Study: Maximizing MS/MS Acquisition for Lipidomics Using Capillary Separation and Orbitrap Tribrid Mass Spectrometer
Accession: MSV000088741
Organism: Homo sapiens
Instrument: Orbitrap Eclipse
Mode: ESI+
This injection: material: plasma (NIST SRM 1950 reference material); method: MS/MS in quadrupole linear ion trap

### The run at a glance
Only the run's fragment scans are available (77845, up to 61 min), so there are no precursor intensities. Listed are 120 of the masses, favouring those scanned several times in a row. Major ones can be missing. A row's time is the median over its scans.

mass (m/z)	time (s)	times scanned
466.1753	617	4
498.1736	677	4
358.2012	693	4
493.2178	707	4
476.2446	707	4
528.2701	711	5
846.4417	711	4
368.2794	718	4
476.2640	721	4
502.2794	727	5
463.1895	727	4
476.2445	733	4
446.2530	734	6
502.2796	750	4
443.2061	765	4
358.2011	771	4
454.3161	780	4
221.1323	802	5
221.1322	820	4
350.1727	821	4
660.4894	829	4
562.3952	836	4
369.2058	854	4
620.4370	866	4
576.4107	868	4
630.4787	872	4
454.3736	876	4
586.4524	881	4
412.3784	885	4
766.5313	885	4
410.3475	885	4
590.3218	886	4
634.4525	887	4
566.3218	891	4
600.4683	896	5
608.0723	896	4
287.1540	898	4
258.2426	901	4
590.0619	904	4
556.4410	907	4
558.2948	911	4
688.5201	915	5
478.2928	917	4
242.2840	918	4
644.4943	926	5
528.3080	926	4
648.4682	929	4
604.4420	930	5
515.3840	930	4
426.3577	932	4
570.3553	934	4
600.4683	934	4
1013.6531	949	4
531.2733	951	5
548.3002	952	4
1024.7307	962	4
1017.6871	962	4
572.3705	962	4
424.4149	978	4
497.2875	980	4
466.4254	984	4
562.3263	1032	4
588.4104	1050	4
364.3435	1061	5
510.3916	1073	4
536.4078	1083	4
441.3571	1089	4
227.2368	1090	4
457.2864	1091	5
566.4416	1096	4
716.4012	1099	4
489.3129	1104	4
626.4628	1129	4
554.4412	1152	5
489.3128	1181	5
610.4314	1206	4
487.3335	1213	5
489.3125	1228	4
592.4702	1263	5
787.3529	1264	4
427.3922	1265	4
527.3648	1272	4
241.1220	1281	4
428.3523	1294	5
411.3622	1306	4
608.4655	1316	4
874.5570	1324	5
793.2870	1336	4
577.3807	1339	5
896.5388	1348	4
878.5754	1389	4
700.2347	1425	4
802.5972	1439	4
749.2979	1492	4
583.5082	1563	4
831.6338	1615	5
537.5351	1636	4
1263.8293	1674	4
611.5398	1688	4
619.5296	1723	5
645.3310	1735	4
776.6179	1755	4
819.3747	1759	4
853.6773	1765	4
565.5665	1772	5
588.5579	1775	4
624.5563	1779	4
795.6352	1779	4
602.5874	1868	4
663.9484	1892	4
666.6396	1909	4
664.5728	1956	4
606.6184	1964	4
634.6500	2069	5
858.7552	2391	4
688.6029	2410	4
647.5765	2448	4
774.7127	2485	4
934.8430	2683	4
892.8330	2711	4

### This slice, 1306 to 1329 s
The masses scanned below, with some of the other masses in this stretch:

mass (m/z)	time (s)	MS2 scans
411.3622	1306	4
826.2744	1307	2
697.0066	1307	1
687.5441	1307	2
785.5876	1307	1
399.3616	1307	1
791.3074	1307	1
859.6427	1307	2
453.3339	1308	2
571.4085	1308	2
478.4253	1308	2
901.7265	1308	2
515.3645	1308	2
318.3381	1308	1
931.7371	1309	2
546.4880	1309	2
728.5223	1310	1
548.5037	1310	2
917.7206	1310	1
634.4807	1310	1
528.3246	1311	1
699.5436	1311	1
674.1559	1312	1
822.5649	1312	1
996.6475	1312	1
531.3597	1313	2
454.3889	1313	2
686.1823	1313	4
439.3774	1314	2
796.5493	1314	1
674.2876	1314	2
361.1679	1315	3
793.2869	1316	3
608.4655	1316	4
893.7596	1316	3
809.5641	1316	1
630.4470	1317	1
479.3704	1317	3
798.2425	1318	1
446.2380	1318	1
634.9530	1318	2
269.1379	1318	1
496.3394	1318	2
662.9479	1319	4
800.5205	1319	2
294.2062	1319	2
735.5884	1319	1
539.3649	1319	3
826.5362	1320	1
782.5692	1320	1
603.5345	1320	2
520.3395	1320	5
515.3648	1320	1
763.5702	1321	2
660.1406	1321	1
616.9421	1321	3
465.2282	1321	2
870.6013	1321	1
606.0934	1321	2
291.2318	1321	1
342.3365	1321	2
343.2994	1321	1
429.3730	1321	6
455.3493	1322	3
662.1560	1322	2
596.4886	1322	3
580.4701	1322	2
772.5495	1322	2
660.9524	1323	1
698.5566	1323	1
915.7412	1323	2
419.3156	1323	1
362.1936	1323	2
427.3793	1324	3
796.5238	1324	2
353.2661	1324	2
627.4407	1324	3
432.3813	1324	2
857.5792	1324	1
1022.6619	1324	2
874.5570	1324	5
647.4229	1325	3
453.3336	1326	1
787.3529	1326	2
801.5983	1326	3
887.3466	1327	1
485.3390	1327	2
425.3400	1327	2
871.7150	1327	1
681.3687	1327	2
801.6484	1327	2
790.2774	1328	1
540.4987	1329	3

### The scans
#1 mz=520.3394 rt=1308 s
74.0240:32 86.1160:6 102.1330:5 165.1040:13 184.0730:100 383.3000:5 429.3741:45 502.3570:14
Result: Tentatively the lipid LPC 18:2 (C26H50NO7P, [M+H]+).
Annotated peaks: 184.0730 C5H15NO4P+; 74.0240 C2H4NO2+

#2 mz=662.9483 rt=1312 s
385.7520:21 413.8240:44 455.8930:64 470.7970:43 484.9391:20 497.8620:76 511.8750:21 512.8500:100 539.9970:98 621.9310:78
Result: Likely inorganic or metal-containing ion.

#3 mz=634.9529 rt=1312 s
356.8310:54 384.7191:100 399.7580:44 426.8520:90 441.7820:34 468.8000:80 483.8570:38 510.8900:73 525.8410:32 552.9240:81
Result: Likely inorganic or metal-containing ion.

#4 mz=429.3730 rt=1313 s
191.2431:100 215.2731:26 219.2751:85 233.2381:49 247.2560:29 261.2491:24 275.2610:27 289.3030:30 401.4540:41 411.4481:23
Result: The ion is C29H49O2+. A better scan would help confirm this. Some main peaks are unassigned, so the spectrum may be mixed.

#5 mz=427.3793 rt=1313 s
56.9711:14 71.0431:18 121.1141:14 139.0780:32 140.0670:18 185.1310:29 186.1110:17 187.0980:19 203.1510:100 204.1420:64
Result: Best ion formula, uncertain: C26H51O4+. A better scan would help confirm this. Some main peaks are unassigned, so the spectrum may be mixed.

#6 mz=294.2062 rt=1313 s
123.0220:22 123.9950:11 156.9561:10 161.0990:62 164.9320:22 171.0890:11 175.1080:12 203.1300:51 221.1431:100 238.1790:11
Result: Best ion formula, uncertain: C17H28NO3+.

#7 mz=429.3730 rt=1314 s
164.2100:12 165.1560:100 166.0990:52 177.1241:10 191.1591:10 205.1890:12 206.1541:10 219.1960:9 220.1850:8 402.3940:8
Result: The ion is C29H49O2+. A better scan would help confirm this. Some main peaks are unassigned, so the spectrum may be mixed.

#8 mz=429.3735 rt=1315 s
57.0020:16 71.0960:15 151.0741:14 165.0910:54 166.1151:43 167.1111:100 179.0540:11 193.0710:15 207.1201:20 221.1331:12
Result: Best ion formula, uncertain: C29H49O2+. A better scan would help confirm this. Some main peaks are unassigned, so the spectrum may be mixed.

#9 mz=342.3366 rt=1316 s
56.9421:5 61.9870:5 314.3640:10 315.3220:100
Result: Best ion formula, uncertain: C21H44NO2+. Some main peaks are unassigned, so the spectrum may be mixed.

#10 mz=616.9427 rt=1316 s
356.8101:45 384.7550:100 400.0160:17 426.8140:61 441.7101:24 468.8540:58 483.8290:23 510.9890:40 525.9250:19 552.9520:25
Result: Likely inorganic or metal-containing ion.

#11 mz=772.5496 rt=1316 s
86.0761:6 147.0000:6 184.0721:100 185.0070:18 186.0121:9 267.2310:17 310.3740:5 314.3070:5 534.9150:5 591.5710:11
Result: Likely the lipid PC 34:3;O (C42H78NO9P, [M+H]+).
Annotated peaks: 591.5710 C39H75O3+; 267.2310 C17H31O2+; 185.0070 C7H5O6+; 184.0721 C5H15NO4P+

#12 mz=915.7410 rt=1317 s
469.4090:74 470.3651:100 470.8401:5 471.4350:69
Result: Best ion formula, uncertain: C58H100NaO6+. This ion alone may not settle the call. Some main peaks are unassigned, so the spectrum may be mixed.

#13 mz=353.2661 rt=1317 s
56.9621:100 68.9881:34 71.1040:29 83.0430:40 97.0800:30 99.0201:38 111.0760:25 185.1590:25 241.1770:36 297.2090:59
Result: No annotation.

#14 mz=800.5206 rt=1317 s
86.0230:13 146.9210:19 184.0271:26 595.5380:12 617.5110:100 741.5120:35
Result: Ion C44H76NNaO8P+, likely [M+Na]+ of C44H76NO8P; structure open. Likely class: Glycerophospholipids. A better scan would help confirm this.
Annotated peaks: 86.0230 C3H4NO2+

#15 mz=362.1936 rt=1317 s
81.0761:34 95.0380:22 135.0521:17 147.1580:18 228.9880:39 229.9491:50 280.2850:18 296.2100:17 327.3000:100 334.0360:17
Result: Best ion formula, uncertain: C18H29NNaO5+. This ion alone may not settle the call.

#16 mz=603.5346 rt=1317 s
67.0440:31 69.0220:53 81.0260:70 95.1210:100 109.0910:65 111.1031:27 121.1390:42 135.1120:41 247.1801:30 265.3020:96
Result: Best ion formula, uncertain: C39H71O4+.

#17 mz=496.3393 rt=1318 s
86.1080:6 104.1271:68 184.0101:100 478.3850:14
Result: The ion is C24H51NO7P+. A better scan would help confirm this. Some main peaks are unassigned, so the spectrum may be mixed.

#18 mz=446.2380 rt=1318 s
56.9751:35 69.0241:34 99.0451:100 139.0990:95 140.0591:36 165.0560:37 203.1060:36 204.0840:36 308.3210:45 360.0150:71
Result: Unknown.

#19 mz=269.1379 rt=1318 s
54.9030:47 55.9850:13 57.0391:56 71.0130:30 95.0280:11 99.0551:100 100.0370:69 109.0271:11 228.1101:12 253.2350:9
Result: Unknown.

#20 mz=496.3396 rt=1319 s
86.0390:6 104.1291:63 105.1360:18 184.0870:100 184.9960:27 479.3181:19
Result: The ion is C24H51NO7P+. A better scan would help confirm this.

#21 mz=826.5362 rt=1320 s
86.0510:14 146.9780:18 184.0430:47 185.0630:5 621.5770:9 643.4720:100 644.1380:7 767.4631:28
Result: Likely the lipid PC 38:7 (C46H78NO8P, [M+Na]+). This ion alone may not settle the call.
Annotated peaks: 643.4720 C43H63O4+

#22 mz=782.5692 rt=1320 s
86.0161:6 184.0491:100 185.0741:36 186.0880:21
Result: Best ion formula, uncertain: C44H81NO8P+.
Annotated peaks: 186.0880 C5H17NO4P+

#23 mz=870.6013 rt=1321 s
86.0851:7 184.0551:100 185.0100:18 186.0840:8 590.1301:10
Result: The ion is C51H85NO8P+. A better scan would help confirm this. Some main peaks are unassigned, so the spectrum may be mixed.

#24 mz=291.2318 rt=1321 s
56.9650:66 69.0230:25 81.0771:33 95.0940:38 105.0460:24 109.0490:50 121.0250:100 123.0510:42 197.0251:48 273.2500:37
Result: Best ion formula, uncertain: C19H31O2+. Some main peaks are unassigned, so the spectrum may be mixed.

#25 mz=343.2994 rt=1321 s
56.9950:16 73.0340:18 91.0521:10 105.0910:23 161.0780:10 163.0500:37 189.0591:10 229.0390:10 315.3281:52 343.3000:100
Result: No confident match or formula.

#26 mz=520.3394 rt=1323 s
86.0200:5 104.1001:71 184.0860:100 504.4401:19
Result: The ion is C26H51NO7P+. Likely class: Glycerophospholipids. A better scan would help confirm this.

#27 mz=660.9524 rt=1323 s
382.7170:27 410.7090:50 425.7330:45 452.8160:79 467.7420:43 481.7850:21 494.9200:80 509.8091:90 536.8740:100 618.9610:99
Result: Likely inorganic or metal-containing ion.

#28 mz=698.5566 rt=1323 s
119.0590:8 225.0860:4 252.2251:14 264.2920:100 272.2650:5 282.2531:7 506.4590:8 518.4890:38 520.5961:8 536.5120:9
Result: Best ion formula, uncertain: C40H76NO8+. Some main peaks are unassigned, so the spectrum may be mixed.

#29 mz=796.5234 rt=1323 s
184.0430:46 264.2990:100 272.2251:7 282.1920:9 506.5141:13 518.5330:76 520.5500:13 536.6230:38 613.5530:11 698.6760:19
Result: The ion is C40H78NO12S+. A better scan would help confirm this.

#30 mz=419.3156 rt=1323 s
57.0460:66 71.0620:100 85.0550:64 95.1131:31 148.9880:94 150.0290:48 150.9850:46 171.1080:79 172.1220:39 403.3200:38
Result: Best ion formula, uncertain: C26H43O4+. Some main peaks are unassigned, so the spectrum may be mixed.

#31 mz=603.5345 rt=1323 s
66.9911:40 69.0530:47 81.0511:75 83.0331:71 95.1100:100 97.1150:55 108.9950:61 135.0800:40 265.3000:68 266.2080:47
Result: The ion is C39H71O4+. A better scan would help confirm this. Some main peaks are unassigned, so the spectrum may be mixed.

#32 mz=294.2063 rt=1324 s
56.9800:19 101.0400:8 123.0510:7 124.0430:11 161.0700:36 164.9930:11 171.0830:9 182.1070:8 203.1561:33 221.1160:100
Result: The ion is C17H28NO3+.

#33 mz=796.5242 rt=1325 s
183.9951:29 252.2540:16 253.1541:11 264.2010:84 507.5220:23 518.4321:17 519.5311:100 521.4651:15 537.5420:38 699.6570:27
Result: The ion is C40H78NO12S+. A better scan would help confirm this.

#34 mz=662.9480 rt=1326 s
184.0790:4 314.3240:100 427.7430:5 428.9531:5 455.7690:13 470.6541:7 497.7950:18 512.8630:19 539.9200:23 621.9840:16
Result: Likely inorganic or metal-containing ion.

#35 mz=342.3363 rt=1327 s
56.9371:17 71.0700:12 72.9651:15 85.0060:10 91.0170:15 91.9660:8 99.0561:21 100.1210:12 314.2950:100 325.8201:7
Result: The ion is C21H44NO2+. A better scan would help confirm this. Some main peaks are unassigned, so the spectrum may be mixed.

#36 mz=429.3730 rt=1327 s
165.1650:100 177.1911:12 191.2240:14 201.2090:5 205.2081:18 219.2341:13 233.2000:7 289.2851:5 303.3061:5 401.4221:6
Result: The ion is C29H49O2+. A better scan would help confirm this.

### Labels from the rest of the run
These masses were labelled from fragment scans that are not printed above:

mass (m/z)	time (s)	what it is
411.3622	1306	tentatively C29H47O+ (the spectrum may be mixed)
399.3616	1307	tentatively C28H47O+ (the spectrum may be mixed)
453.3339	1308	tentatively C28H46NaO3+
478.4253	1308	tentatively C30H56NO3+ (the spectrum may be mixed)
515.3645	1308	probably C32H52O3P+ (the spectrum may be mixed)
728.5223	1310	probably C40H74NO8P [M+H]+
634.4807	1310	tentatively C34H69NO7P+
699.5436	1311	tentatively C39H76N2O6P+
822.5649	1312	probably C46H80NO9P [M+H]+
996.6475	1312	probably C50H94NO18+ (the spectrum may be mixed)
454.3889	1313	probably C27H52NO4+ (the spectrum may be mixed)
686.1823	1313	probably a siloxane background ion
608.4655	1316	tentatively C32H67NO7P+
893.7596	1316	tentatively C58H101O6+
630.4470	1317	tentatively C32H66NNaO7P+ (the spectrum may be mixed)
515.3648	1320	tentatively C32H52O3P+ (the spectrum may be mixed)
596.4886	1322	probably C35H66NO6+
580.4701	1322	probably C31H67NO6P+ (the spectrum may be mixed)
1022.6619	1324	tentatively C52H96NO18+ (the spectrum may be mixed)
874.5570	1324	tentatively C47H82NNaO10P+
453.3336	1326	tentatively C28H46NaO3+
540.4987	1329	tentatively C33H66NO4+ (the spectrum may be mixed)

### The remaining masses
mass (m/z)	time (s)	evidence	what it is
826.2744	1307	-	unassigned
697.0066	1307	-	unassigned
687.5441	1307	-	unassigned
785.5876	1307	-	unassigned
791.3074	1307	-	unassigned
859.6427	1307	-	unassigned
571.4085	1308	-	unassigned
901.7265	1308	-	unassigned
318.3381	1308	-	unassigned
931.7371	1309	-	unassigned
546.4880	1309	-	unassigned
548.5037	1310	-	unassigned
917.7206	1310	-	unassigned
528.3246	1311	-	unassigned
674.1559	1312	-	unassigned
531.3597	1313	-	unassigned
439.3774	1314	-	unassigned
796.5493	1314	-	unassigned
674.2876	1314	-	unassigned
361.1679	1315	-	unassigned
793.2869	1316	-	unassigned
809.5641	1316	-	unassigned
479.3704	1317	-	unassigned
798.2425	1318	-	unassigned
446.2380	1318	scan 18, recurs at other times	unassigned (perhaps background, or a peak's tail)
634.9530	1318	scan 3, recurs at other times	probably an inorganic or metal-containing ion (perhaps background, or a peak's tail)
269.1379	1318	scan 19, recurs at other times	unassigned (perhaps background, or a peak's tail)
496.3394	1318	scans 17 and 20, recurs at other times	probably C24H51NO7P+ (the spectrum may be mixed) (perhaps background, or a peak's tail)
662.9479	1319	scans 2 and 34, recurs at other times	probably an inorganic or metal-containing ion (perhaps background, or a peak's tail)
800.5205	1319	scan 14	probably C44H76NO8P [M+Na]+
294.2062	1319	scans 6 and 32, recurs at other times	tentatively C17H28NO3+ (perhaps background, or a peak's tail)
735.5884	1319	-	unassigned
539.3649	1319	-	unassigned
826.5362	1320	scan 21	likely PC 38:7, C46H78NO8P [M+Na]+
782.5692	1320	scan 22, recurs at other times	tentatively C44H81NO8P+ (perhaps background, or a peak's tail)
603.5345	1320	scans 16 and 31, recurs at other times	tentatively C39H71O4+ (perhaps background, or a peak's tail)
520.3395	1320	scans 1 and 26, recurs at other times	tentatively LPC 18:2, C26H50NO7P [M+H]+ (perhaps background, or a peak's tail)
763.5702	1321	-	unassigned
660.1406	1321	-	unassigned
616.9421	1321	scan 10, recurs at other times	probably an inorganic or metal-containing ion (perhaps background, or a peak's tail)
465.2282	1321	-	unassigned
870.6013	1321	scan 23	probably C51H85NO8P+ (the spectrum may be mixed)
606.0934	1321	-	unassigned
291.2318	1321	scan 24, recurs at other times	tentatively C19H31O2+ (the spectrum may be mixed) (perhaps background, or a peak's tail)
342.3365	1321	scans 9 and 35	tentatively C21H44NO2+ (the spectrum may be mixed)
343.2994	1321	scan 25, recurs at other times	unassigned (perhaps background, or a peak's tail)
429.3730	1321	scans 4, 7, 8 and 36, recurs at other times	probably C29H49O2+ (the spectrum may be mixed) (perhaps background, or a peak's tail)
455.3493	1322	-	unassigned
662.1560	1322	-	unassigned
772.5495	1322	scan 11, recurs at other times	likely PC 34:3;O, C42H78NO9P [M+H]+ (perhaps background, or a peak's tail)
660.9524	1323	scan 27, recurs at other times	probably an inorganic or metal-containing ion (perhaps background, or a peak's tail)
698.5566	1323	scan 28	tentatively C40H76NO8+ (the spectrum may be mixed)
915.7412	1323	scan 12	tentatively C58H100NaO6+ (the spectrum may be mixed)
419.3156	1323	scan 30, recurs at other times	tentatively C26H43O4+ (the spectrum may be mixed) (perhaps background, or a peak's tail)
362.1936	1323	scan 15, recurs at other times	tentatively C18H29NNaO5+ (perhaps background, or a peak's tail)
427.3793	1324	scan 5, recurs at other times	tentatively C26H51O4+ (the spectrum may be mixed) (perhaps background, or a peak's tail)
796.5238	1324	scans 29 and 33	probably C40H78NO12S+
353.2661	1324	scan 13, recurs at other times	unassigned (perhaps background, or a peak's tail)
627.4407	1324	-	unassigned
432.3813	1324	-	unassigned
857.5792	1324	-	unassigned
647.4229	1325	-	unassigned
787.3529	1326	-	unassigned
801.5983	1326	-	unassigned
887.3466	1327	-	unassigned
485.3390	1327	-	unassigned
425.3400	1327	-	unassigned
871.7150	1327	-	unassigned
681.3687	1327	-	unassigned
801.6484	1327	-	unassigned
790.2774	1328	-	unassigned